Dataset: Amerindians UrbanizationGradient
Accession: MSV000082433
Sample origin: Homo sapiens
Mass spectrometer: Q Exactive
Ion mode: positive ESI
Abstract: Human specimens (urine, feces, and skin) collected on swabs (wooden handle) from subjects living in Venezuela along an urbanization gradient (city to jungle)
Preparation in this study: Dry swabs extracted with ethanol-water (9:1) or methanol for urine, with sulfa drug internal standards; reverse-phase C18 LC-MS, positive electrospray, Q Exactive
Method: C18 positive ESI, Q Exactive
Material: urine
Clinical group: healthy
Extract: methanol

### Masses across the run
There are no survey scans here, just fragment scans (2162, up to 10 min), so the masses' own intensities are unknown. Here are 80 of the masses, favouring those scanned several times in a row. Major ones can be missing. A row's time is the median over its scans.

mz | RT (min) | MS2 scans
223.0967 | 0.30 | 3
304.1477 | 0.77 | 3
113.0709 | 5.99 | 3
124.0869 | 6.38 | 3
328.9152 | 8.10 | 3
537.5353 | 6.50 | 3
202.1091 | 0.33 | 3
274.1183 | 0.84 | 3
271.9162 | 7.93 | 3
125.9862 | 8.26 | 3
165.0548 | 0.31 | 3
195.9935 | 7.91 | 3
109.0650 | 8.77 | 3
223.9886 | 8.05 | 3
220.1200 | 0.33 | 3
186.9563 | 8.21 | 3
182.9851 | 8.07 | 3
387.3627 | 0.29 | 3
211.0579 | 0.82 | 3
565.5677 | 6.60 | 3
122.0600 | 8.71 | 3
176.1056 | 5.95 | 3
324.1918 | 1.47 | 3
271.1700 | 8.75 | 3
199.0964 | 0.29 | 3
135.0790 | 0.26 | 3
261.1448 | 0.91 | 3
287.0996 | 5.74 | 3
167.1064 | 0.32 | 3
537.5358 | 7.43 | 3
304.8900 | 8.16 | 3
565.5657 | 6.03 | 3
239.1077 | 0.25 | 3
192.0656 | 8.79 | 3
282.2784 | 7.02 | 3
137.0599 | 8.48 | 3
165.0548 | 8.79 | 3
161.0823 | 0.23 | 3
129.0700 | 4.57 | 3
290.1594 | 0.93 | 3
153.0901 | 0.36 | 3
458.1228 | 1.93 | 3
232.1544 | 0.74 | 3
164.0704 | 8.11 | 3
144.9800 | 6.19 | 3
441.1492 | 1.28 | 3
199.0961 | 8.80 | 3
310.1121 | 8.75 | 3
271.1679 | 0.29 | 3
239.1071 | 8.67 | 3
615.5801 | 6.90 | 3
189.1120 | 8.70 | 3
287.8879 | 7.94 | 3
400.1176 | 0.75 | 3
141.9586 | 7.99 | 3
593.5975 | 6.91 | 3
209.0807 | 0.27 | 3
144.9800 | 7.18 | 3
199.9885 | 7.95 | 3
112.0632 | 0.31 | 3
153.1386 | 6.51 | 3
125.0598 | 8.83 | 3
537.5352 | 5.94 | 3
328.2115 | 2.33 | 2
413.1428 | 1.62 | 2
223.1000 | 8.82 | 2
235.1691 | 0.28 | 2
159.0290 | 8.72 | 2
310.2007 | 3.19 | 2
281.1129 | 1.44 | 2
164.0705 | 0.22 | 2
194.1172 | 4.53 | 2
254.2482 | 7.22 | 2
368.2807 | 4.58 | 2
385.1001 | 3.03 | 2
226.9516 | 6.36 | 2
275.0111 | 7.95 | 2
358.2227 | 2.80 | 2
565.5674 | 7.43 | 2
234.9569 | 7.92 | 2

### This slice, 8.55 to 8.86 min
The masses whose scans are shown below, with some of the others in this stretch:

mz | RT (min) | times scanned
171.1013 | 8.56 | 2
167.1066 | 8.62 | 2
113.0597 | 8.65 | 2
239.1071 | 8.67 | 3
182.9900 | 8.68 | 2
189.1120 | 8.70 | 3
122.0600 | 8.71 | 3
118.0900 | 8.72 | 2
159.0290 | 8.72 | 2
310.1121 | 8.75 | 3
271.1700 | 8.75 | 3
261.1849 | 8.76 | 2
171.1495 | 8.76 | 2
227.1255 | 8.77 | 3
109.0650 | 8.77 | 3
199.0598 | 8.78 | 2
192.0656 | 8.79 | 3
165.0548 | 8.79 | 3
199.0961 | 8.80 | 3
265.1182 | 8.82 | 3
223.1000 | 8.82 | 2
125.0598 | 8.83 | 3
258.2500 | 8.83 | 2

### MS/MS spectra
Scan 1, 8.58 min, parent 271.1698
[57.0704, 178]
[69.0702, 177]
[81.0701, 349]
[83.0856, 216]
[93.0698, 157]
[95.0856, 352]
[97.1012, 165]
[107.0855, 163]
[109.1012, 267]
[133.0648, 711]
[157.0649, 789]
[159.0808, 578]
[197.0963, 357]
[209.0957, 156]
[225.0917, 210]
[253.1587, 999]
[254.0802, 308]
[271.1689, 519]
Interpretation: [M+H]+ of C18H22O2. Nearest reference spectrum Estrone, CC12CCC3c4ccc(O)cc4CCC3C1CCC2=O; the fit is partial, so an isomer is as likely. Belongs to Lipids and lipid-like molecules / Steroids and steroid derivatives.
Fragment ions: 271.1689 C18H23O2+ precursor; 253.1587 C18H21O+ (loss of H2O); 197.0963 C14H13O+ (loss of C4H10O); 159.0808 C11H11O+; 157.0649 C11H9O+; 133.0648 C9H9O+; 109.1012 C8H13+; 107.0855 C8H11+; 95.0856 C7H11+; 93.0698 C7H9+; 81.0701 C6H9+

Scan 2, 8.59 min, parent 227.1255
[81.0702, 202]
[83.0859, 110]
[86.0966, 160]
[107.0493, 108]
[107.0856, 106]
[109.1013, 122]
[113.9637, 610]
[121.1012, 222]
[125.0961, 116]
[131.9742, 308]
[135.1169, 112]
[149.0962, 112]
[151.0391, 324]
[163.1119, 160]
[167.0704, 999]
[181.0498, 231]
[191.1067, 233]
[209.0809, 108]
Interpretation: Fragments with one fitting formula: 86.0966 C5H12N+, 83.0859 C6H11+. Possible markers: 86.0966 (leucine or isoleucine immonium).

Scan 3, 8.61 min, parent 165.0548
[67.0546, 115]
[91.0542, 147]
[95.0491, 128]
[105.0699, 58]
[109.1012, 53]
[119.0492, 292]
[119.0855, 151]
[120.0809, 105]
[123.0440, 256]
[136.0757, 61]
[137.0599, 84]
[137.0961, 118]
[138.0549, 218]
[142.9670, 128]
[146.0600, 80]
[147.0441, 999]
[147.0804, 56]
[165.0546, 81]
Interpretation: Mass differences fit H2O to 147.0441, C2H2O to 123.0440, CH2O2 to 119.0492, C2H2O3 to 91.0542. Candidate ion formulas, none certain: C9H9O3+ 0.94. Top candidate: [M+H]+ of C9H8O3. If C9H9O3+: fragments: 147.0441 C9H7O2+, 137.0599 C8H9O2+, 123.0440 C7H7O2+, 119.0492 C8H7O+, 95.0491 C6H7O+, 91.0542 C7H7+, 67.0546 C5H7+. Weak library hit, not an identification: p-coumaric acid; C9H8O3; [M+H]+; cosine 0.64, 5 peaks.

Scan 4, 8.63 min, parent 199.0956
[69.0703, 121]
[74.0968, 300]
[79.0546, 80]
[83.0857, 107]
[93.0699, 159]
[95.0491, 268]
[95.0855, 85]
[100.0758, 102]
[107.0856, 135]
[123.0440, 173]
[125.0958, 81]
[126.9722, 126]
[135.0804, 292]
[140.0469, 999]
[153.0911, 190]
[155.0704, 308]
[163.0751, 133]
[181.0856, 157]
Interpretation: Likely formula C10H14O4 ([M+H]+, ion C10H15O4+). (p = 0.80).
Fragment ions: 181.0856 C10H13O3+ (loss of H2O); 163.0751 C10H11O2+ (loss of 2 H2O); 155.0704 C8H11O3+ (loss of C2H4O); 153.0911 C9H13O2+ (loss of CH2O2); 140.0469 C7H8O3+•; 135.0804 C9H11O+ (loss of CH2O2 + H2O); 125.0958 C8H13O+ (loss of C2H2O3); 123.0440 C7H7O2+ (loss of C3H8O2); 107.0856 C8H11+ (loss of C2H4O4); 95.0855 C7H11+; 95.0491 C6H7O+; 93.0699 C7H9+; 83.0857 C6H11+; 79.0546 C6H7+; 69.0703 C5H9+

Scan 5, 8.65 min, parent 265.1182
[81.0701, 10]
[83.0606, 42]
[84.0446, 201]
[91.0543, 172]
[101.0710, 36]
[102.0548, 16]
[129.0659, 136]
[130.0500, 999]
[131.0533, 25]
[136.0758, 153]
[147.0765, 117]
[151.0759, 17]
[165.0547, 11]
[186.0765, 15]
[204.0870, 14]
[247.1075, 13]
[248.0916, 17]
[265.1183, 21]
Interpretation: Neutral formula C13H16N2O4 ([M+H]+); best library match Phenylacetylglutamine, SMILES NC(=O)CCC(NC(=O)Cc1ccccc1)C(=O)O. Stereochemistry is not determined. Compound class: Organic acids and derivatives / Carboxylic acids and derivatives.
Fragment ions: 265.1183 C13H17N2O4+ precursor; 248.0916 C13H14NO4+ (loss of NH3); 247.1075 C13H15N2O3+ (loss of H2O); 147.0765 C5H11N2O3+ (piece *NC(CCC(N)=O)C(=O)O); 136.0758 C8H10NO+ (piece *NC(=O)Cc1ccccc1); 130.0500 C5H8NO3+ (piece *C(CCC(N)=O)C(=O)O); 129.0659 C5H9N2O2+; 102.0548 C4H8NO2+; 101.0710 C4H9N2O+; 91.0543 C7H7+ benzyl/tropylium; 84.0446 C4H6NO+; 83.0606 C4H7N2+

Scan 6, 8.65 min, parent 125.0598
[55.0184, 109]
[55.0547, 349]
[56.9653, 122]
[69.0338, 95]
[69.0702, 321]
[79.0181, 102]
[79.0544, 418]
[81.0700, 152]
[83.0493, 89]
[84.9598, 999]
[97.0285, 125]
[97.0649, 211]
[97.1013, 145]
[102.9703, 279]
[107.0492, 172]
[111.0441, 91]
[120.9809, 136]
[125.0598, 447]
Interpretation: Likely formula C7H8O2 ([M+H]+, ion C7H9O2+). (p = 0.85).
Fragment ions: 125.0598 C7H9O2+ precursor; 111.0441 C6H7O2+ (loss of CH2); 107.0492 C7H7O+ (loss of H2O); 97.0649 C6H9O+ (loss of CO); 97.0285 C5H5O2+ (loss of C2H4); 83.0493 C5H7O+ (loss of C2H2O); 81.0700 C6H9+ (loss of CO2); 79.0544 C6H7+ (loss of CH2O2); 79.0181 C5H3O+ (loss of C2H6O); 69.0702 C5H9+ (loss of C2O2); 69.0338 C4H5O+ (loss of C3H4O); 55.0547 C4H7+ (loss of C3H2O2); 55.0184 C3H3O+ (loss of C4H6O)

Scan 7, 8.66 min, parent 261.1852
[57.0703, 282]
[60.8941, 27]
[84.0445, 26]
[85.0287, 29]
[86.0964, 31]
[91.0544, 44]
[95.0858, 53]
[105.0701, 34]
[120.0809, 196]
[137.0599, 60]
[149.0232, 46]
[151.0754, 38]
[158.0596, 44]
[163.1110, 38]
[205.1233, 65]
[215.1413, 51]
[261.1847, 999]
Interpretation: Mass differences fit C4H8 to 205.1233. Fragments with one fitting formula: 105.0701 C8H9+, 95.0858 C7H11+, 91.0544 C7H7+, 86.0964 C5H12N+, 85.0287 C4H5O2+, 57.0703 C4H9+. Possible markers: 91.0544 (benzyl or tropylium).

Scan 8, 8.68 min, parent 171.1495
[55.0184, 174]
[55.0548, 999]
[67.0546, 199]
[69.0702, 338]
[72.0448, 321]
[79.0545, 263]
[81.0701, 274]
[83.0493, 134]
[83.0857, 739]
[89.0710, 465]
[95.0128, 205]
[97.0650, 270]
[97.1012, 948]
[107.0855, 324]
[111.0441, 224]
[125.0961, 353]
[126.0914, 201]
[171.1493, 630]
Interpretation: Composition C9H19N2O+; not identified further. (p = 0.99).
Fragment ions: 171.1493 C9H19N2O+ precursor; 126.0914 C7H12NO+ (loss of C2H7N); 125.0961 C8H13O+ (loss of CH6N2); 107.0855 C8H11+; 97.1012 C7H13+ (loss of C2H6N2O); 97.0650 C6H9O+ (loss of C3H10N2); 89.0710 C3H9N2O+ (loss of C6H10); 83.0857 C6H11+ (loss of C3H8N2O); 83.0493 C5H7O+ (loss of C4H12N2); 81.0701 C6H9+ (loss of C3H10N2O); 79.0545 C6H7+; 72.0448 C3H6NO+ (loss of C6H13N); 69.0702 C5H9+; 67.0546 C5H7+; 55.0548 C4H7+; 55.0184 C3H3O+

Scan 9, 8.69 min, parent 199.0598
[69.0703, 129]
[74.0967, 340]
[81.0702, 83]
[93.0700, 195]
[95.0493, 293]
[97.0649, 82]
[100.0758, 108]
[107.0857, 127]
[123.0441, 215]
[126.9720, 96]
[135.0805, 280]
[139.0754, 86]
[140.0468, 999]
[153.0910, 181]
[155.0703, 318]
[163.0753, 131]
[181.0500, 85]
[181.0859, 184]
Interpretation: Tentatively Syringic acid, COc1cc(C(=O)O)cc(OC)c1O or a related isomer (C9H10O5, [M+H]+). (p = 0.52). Class: Benzene and substituted derivatives.
Ranked candidates for C9H10O5 [M+H]+: 0.21 Syringic acid, COc1cc(C(=O)O)cc(OC)c1O; 0.11 3-Hydroxy-4,5-dimethoxybenzoic acid, COc1cc(C(=O)O)cc(O)c1OC; 0.68 none of these
Fragment ions: 181.0500 C9H9O4+ (loss of H2O); 155.0703 C8H11O3+ (loss of CO2); 140.0468 C7H8O3+•; 123.0441 C7H7O2+ (loss of C2H4O3); 97.0649 C6H9O+; 95.0493 C6H7O+; 93.0700 C7H9+; 81.0702 C6H9+; 69.0703 C5H9+

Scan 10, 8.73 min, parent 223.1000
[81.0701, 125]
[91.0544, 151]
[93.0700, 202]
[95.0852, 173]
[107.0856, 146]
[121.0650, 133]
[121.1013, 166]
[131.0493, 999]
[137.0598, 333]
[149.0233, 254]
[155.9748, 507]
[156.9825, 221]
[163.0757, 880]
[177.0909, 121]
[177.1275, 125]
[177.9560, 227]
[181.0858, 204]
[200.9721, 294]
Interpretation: Fragments with one fitting formula: 121.1013 C9H13+, 107.0856 C8H11+, 95.0852 C7H11+, 93.0700 C7H9+, 91.0544 C7H7+, 81.0701 C6H9+. Possible markers: 91.0544 (benzyl or tropylium).

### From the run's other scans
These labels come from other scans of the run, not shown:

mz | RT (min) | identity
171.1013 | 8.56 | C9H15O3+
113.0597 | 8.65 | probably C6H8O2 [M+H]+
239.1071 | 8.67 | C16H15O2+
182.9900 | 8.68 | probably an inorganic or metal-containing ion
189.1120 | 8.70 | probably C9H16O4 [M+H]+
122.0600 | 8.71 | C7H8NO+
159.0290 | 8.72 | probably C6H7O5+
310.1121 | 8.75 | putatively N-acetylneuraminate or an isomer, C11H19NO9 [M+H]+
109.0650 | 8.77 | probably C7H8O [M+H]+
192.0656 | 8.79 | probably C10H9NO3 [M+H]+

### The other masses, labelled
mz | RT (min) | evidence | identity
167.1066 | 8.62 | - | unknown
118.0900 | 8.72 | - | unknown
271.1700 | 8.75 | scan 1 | tentatively Estrone or an isomer, C18H22O2 [M+H]+
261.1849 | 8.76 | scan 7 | unknown
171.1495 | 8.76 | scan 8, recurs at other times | C9H19N2O+ (perhaps background, or a peak's tail)
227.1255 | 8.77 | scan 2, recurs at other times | unknown (perhaps background, or a peak's tail)
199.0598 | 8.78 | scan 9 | tentatively Syringic acid or an isomer, C9H10O5 [M+H]+
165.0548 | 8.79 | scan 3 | unknown
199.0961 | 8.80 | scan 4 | probably C10H14O4 [M+H]+
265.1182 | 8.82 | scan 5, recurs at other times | putatively Phenylacetylglutamine, C13H16N2O4 [M+H]+ (perhaps background, or a peak's tail)
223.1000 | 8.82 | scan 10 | unknown
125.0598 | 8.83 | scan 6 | probably C7H8O2 [M+H]+
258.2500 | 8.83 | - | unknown